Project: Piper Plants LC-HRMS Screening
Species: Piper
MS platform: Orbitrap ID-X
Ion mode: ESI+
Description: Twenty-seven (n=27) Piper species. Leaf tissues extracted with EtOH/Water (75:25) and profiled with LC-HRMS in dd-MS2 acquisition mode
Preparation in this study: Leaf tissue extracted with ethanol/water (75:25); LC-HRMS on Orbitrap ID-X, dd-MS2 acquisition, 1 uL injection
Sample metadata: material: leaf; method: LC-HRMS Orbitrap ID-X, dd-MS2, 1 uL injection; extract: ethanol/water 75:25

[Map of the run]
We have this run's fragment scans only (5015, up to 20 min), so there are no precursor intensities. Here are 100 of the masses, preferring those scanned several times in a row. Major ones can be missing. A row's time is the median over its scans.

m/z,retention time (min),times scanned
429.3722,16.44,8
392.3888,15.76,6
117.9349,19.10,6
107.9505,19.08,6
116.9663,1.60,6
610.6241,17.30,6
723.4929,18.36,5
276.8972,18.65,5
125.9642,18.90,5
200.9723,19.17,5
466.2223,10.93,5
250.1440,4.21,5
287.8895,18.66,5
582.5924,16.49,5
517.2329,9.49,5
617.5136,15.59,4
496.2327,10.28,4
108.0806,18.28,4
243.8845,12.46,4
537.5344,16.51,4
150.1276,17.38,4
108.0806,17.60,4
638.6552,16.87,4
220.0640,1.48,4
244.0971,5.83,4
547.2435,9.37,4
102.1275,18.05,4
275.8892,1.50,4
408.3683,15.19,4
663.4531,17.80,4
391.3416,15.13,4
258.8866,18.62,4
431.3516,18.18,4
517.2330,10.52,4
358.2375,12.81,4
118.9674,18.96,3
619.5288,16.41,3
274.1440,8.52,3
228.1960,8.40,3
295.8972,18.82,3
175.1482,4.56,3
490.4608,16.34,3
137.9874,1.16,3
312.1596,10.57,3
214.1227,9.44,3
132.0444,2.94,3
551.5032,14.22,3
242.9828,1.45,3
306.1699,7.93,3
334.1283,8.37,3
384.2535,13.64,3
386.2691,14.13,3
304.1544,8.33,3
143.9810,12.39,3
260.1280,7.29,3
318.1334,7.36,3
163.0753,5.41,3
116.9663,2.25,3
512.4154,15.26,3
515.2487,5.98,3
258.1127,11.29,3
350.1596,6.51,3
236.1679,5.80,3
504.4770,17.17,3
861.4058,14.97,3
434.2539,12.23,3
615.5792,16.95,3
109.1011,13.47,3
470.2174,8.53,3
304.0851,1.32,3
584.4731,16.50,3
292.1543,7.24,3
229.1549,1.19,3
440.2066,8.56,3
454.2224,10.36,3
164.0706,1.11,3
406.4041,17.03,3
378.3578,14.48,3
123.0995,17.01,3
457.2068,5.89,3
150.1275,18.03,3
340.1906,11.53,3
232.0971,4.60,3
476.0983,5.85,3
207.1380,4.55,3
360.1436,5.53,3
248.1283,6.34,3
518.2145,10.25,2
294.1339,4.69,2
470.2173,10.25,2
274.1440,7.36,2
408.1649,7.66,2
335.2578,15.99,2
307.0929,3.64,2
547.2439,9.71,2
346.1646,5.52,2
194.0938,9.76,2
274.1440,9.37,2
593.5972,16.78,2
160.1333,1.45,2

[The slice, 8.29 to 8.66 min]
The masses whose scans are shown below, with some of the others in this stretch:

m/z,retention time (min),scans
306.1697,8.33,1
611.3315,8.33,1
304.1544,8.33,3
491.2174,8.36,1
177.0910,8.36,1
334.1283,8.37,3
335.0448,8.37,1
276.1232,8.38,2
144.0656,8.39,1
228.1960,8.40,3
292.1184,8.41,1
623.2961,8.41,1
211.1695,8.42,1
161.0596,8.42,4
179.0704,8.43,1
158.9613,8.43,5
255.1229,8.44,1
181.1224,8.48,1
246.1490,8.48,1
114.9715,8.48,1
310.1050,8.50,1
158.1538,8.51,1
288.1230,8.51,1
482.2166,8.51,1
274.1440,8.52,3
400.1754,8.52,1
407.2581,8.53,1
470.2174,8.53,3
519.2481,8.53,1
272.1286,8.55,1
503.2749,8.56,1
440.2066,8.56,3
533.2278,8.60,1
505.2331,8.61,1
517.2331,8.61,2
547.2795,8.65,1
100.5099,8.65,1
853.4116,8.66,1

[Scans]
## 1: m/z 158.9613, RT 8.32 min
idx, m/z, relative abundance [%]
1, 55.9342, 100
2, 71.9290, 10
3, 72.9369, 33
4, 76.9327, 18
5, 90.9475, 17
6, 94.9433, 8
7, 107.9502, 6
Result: Reads as salt cluster ion. Estimated probability 0.80.

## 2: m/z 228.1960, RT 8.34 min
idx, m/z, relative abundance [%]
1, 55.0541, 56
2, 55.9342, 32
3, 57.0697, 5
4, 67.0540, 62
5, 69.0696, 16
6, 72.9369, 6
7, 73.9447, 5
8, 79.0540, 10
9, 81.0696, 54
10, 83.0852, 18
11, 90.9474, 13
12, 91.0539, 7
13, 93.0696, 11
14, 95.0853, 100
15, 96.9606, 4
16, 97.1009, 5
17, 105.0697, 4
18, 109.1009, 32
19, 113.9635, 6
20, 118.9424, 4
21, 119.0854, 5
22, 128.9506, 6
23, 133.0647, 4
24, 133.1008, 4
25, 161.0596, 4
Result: The ion is C13H26NO2+. Estimated probability 0.96.
Peak assignments:
- 55.0541: C4H7+
- 57.0697: C4H9+
- 67.0540: C5H7+
- 69.0696: C5H9+
- 79.0540: C6H7+
- 81.0696: C6H9+
- 83.0852: C6H11+
- 91.0539: C7H7+
- 93.0696: C7H9+
- 95.0853: C7H11+
- 97.1009: C7H13+
- 105.0697: C8H9+
- 109.1009: C8H13+
- 119.0854: C9H11+
- 133.1008: C10H13+

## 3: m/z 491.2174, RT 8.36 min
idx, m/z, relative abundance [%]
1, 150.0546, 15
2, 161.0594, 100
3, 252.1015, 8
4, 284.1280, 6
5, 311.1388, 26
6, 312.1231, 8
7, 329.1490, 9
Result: Best ion formula, uncertain: C28H31N2O6+. Estimated probability 0.87.
Peak assignments:
- 150.0546: C8H8NO2+
- 161.0594: C10H9O2+
- 252.1015: C16H14NO2+
- 284.1280: C17H18NO3+
- 311.1388: C18H19N2O3+
- 312.1231: C18H18NO4+
- 329.1490: C18H21N2O4+

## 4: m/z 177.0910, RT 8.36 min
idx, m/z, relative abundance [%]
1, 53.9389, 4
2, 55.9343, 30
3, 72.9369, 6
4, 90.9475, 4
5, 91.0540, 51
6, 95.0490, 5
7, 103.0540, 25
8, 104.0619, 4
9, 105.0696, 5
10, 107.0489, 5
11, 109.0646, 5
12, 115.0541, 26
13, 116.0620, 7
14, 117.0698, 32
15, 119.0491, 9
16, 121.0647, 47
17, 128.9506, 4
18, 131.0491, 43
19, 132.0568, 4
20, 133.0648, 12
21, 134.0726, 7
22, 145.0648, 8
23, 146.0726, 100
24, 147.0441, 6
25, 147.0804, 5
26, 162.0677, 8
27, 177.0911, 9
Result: The ion is C11H13O2+. Estimated probability 1.00.
Peak assignments:
- 91.0540: C7H7+ (loss of C4H6O2)
- 95.0490: C6H7O+ (loss of C5H6O)
- 103.0540: C8H7+ (loss of C3H6O2)
- 105.0696: C8H9+ (loss of C3H4O2)
- 107.0489: C7H7O+ (loss of C4H6O)
- 109.0646: C7H9O+ (loss of C4H4O)
- 115.0541: C9H7+ (loss of C2H6O2)
- 117.0698: C9H9+ (loss of C2H4O2)
- 119.0491: C8H7O+ (loss of C3H6O)
- 121.0647: C8H9O+ (loss of C3H4O)
- 131.0491: C9H7O+ (loss of C2H6O)
- 133.0648: C9H9O+ (loss of C2H4O)
- 145.0648: C10H9O+ (loss of CH4O)
- 146.0726: C10H10O+•
- 147.0441: C9H7O2+ (loss of C2H6)
- 147.0804: C10H11O+ (loss of CH2O)
- 177.0911: C11H13O2+ precursor

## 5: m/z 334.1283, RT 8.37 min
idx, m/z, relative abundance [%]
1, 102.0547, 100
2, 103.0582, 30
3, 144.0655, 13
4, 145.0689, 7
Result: Tentatively COc1cc(C=CC(=O)N2CC(O)C=CC2=O)cc(OC)c1OC or a related isomer (C17H19NO6, [M+H]+). Estimated probability 0.56. Class: Cinnamic acids and derivatives. A better scan would help confirm this.
Peak assignments:
- 102.0547: C4H8NO2+
- 144.0655: C6H10NO3+
Structure candidates for C17H19NO6 [M+H]+, most likely first:
- COc1cc(C=CC(=O)N2CC(O)C=CC2=O)cc(OC)c1OC 16%
- COc1cc(C=CC(=O)N2C(=O)C=CCC2O)cc(OC)c1OC 10%
- COc1cc(C=CC(=O)N2OCC=C(C)C2=O)cc(OC)c1OC 5%
- COC1=CC(=O)N(C(=O)C=Cc2cc(OC)c(OC)c(OC)c2)C1 4%
- other 65%

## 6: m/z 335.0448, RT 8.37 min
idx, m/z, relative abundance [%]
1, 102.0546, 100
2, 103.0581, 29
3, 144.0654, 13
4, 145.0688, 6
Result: Small ions: 102.0546 C4H8NO2+.

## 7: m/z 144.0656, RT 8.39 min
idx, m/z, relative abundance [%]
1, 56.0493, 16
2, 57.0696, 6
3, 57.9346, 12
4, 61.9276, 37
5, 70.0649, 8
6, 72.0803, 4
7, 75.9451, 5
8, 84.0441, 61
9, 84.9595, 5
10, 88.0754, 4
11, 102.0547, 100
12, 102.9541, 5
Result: Ion C6H10NO3+, likely [M+H]+ of C6H9NO3; structure open. Estimated probability 0.85.
Peak assignments:
- 56.0493: C3H6N+ (loss of C3H4O3)
- 57.0696: C4H9+ (loss of C2HNO3)
- 70.0649: C4H8N+ (loss of C2H2O3)
- 72.0803: C4H10N+ (loss of C2O3)
- 84.0441: C4H6NO+ (loss of C2H4O2)
- 88.0754: C4H10NO+ (loss of C2O2)
- 102.0547: C4H8NO2+ (loss of C2H2O)

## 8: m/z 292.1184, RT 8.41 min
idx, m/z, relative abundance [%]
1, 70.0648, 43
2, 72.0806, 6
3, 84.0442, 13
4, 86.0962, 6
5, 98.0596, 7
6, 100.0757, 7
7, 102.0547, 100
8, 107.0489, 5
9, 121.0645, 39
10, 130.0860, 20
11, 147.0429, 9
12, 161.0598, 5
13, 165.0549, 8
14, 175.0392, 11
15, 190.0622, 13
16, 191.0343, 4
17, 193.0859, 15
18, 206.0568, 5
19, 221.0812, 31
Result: Ion C15H18NO5+, likely [M+H]+ of C15H17NO5; structure open. A better scan would help confirm this. Estimated probability 0.77.
Peak assignments:
- 70.0648: C4H8N+
- 72.0806: C4H10N+
- 84.0442: C4H6NO+
- 86.0962: C5H12N+
- 98.0596: C5H8NO+
- 100.0757: C5H10NO+
- 102.0547: C4H8NO2+
- 107.0489: C7H7O+
- 121.0645: C8H9O+
- 130.0860: C6H12NO2+
- 147.0429: C9H7O2+
- 161.0598: C10H9O2+
- 165.0549: C9H9O3+
- 175.0392: C10H7O3+
- 190.0622: C11H10O3+•
- 191.0343: C10H7O4+
- 193.0859: C11H13O3+ (loss of C4H5NO2)
- 221.0812: C12H13O4+ (loss of C3H5NO)
Structure candidates for C15H17NO5 [M+H]+, most likely first:
- COc1cc(CCC(=O)N2CCC3OC3C2=O)ccc1O 25%
- COc1ccc(CCC(=O)N2CCC3OC3C2=O)cc1O (in silico) 3%
- other 72%

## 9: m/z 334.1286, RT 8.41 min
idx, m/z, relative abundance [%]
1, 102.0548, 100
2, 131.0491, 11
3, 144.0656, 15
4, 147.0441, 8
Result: The ion is C17H20NO6+. A better scan would help confirm this. Estimated probability 0.95.
Peak assignments:
- 102.0548: C4H8NO2+
- 131.0491: C9H7O+
- 144.0656: C6H10NO3+
- 147.0441: C9H7O2+

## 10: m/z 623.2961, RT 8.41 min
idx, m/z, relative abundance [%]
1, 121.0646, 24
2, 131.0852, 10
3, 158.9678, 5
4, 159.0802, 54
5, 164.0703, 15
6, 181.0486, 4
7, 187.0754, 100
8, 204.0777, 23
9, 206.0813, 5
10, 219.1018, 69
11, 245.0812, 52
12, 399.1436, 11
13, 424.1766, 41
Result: Small ions: 131.0852 C10H11+, 121.0646 C8H9O+.

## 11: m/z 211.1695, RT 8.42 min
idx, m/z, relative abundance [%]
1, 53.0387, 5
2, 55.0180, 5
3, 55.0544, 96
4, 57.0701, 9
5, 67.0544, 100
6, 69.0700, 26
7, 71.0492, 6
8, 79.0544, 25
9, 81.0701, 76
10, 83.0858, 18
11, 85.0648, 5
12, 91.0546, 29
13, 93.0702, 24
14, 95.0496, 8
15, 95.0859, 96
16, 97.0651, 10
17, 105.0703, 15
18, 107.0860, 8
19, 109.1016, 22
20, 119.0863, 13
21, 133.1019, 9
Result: The ion is C13H23O2+. Estimated probability 1.00.
Peak assignments:
- 53.0387: C4H5+
- 55.0180: C3H3O+
- 55.0544: C4H7+
- 57.0701: C4H9+
- 67.0544: C5H7+
- 69.0700: C5H9+
- 71.0492: C4H7O+
- 79.0544: C6H7+
- 81.0701: C6H9+
- 83.0858: C6H11+
- 85.0648: C5H9O+
- 91.0546: C7H7+
- 93.0702: C7H9+
- 95.0496: C6H7O+
- 95.0859: C7H11+
- 97.0651: C6H9O+
- 105.0703: C8H9+
- 107.0860: C8H11+
- 109.1016: C8H13+
- 133.1019: C10H13+

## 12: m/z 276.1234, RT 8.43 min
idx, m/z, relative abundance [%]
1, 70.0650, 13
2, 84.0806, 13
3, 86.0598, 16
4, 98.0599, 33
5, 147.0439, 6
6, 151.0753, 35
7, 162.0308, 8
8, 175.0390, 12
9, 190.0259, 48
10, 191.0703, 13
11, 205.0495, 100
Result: Ion C15H18NO4+, likely [M+H]+ of C15H17NO4; structure open. Estimated probability 0.96.
Peak assignments:
- 70.0650: C4H8N+
- 84.0806: C5H10N+
- 86.0598: C4H8NO+
- 98.0599: C5H8NO+
- 147.0439: C9H7O2+
- 151.0753: C9H11O2+
- 175.0390: C10H7O3+
- 190.0259: C10H6O4+•
- 191.0703: C11H11O3+ (loss of C4H7NO)
- 205.0495: C11H9O4+ (loss of C4H9N)
Structure candidates for C15H17NO4 [M+H]+, most likely first:
- COc1cc2c(cc1C=CC(=O)N1CCCC1)OCO2 49%
- COc1cc(C=CC(=O)N2CCCC2)cc2c1OCO2 5%
- other 46%

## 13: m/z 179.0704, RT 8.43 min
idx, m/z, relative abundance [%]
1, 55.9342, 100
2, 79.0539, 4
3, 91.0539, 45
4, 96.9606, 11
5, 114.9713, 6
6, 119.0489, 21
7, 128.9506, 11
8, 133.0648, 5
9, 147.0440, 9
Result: The ion is C10H11O3+. A better scan would help confirm this. Some main peaks are unassigned, so the spectrum may be mixed.

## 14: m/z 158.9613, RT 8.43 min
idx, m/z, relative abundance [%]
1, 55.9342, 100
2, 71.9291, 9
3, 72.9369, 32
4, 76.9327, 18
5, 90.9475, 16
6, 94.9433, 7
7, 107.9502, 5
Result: Reads as salt cluster ion. Estimated probability 0.80.

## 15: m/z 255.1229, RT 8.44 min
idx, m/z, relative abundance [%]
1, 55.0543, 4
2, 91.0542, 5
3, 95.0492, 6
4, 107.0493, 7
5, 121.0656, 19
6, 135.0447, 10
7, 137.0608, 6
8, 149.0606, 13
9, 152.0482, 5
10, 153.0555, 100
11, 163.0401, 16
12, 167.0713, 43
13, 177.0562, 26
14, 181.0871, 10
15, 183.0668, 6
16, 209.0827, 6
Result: The ion is C13H19O5+. This ion alone may not settle the call.

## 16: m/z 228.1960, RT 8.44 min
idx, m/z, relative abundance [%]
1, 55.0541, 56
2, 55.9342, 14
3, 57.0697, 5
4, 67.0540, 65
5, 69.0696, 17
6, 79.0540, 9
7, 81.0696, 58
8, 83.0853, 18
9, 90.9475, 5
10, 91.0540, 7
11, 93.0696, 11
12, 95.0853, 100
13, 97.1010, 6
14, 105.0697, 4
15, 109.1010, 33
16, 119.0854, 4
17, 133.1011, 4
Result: The ion is C13H26NO2+. Estimated probability 1.00.
Peak assignments:
- 55.0541: C4H7+
- 57.0697: C4H9+
- 67.0540: C5H7+
- 69.0696: C5H9+
- 79.0540: C6H7+
- 81.0696: C6H9+
- 83.0853: C6H11+
- 91.0540: C7H7+
- 93.0696: C7H9+
- 95.0853: C7H11+
- 97.1010: C7H13+
- 105.0697: C8H9+
- 109.1010: C8H13+
- 119.0854: C9H11+
- 133.1011: C10H13+

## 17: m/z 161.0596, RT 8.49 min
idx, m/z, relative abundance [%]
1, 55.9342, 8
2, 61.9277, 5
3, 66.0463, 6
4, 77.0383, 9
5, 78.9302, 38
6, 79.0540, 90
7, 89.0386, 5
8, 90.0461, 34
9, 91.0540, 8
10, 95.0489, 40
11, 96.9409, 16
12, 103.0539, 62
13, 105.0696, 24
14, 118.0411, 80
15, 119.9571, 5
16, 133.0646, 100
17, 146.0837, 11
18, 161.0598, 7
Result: The ion is C10H9O2+. Estimated probability 1.00. Class: Cinnamic acids and derivatives.
Peak assignments:
- 77.0383: C6H5+ (loss of C4H4O2)
- 79.0540: C6H7+ (loss of C4H2O2)
- 89.0386: C7H5+ (loss of C3H4O2)
- 90.0461: C7H6+•
- 91.0540: C7H7+ (loss of C3H2O2)
- 95.0489: C6H7O+ (loss of C4H2O)
- 103.0539: C8H7+ (loss of C2H2O2)
- 105.0696: C8H9+ (loss of C2O2)
- 118.0411: C8H6O+•
- 133.0646: C9H9O+ (loss of CO)
- 161.0598: C10H9O2+ precursor

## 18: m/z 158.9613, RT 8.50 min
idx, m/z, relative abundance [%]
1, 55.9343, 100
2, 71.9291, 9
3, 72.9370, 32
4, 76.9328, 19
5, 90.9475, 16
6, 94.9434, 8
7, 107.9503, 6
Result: Reads as salt cluster ion. Estimated probability 0.80.

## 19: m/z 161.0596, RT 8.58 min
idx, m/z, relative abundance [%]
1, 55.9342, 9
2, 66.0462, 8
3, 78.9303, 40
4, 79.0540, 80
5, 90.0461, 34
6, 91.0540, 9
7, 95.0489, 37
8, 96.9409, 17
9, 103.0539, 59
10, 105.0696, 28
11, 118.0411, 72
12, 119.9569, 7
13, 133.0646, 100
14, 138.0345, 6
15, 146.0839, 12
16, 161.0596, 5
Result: The ion is C10H9O2+. Estimated probability 1.00. Class: Cinnamic acids and derivatives. Possibly formed in the source.
Peak assignments:
- 79.0540: C6H7+ (loss of C4H2O2)
- 90.0461: C7H6+•
- 91.0540: C7H7+ (loss of C3H2O2)
- 95.0489: C6H7O+ (loss of C4H2O)
- 103.0539: C8H7+ (loss of C2H2O2)
- 105.0696: C8H9+ (loss of C2O2)
- 118.0411: C8H6O+•
- 133.0646: C9H9O+ (loss of CO)
- 161.0596: C10H9O2+ precursor

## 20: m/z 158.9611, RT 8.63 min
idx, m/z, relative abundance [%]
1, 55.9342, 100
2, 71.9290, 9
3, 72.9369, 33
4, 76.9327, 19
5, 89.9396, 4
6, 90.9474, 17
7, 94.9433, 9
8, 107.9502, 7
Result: Reads as inorganic or metal-containing ion. Estimated probability 0.80.

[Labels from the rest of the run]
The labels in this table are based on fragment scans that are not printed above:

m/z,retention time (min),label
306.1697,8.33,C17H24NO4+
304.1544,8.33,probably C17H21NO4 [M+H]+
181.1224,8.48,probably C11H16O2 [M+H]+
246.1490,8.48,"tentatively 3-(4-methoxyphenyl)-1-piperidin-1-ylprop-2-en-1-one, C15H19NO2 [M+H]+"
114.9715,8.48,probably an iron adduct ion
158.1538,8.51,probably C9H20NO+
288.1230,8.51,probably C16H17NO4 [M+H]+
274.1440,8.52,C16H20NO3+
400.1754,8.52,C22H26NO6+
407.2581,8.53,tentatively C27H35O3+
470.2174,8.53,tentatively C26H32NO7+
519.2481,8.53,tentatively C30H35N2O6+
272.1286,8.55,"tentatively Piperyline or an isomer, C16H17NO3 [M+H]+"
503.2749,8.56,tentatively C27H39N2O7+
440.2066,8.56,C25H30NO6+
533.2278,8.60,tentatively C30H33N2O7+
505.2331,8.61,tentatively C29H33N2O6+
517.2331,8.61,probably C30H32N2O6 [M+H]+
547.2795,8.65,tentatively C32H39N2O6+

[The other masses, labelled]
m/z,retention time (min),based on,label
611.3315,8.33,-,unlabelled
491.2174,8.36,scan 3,tentatively C28H31N2O6+
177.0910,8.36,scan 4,C11H13O2+
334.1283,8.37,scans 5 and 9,"tentatively COc1cc(C=CC(=O)N2CC(O)C=CC2=O)cc(OC)c1OC or an isomer, C17H19NO6 [M+H]+"
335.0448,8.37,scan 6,unlabelled
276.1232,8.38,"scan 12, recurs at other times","probably C15H17NO4 [M+H]+ (perhaps background, or a peak's tail)"
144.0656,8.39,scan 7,probably C6H9NO3 [M+H]+
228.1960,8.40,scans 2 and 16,C13H26NO2+
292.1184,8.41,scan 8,probably C15H17NO5 [M+H]+
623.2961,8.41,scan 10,unlabelled
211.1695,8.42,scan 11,C13H23O2+
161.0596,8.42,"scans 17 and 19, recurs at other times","C10H9O2+ (perhaps background, or a peak's tail)"
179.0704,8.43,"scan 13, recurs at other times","probably C10H11O3+ (the spectrum may be mixed) (perhaps background, or a peak's tail)"
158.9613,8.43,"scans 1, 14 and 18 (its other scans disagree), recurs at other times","probably a salt cluster ion (perhaps background, or a peak's tail)"
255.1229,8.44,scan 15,probably C13H19O5+
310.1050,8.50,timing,probably [M+Na]+ of the molecule that gives 288.1230 (C16H17NO4)
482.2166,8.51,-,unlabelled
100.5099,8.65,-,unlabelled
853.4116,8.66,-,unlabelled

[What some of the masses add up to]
- At 8.51 min, 2 masses probably come from one molecule, C16H17NO4: 288.1230 [M+H]+ and 310.1050 [M+Na]+.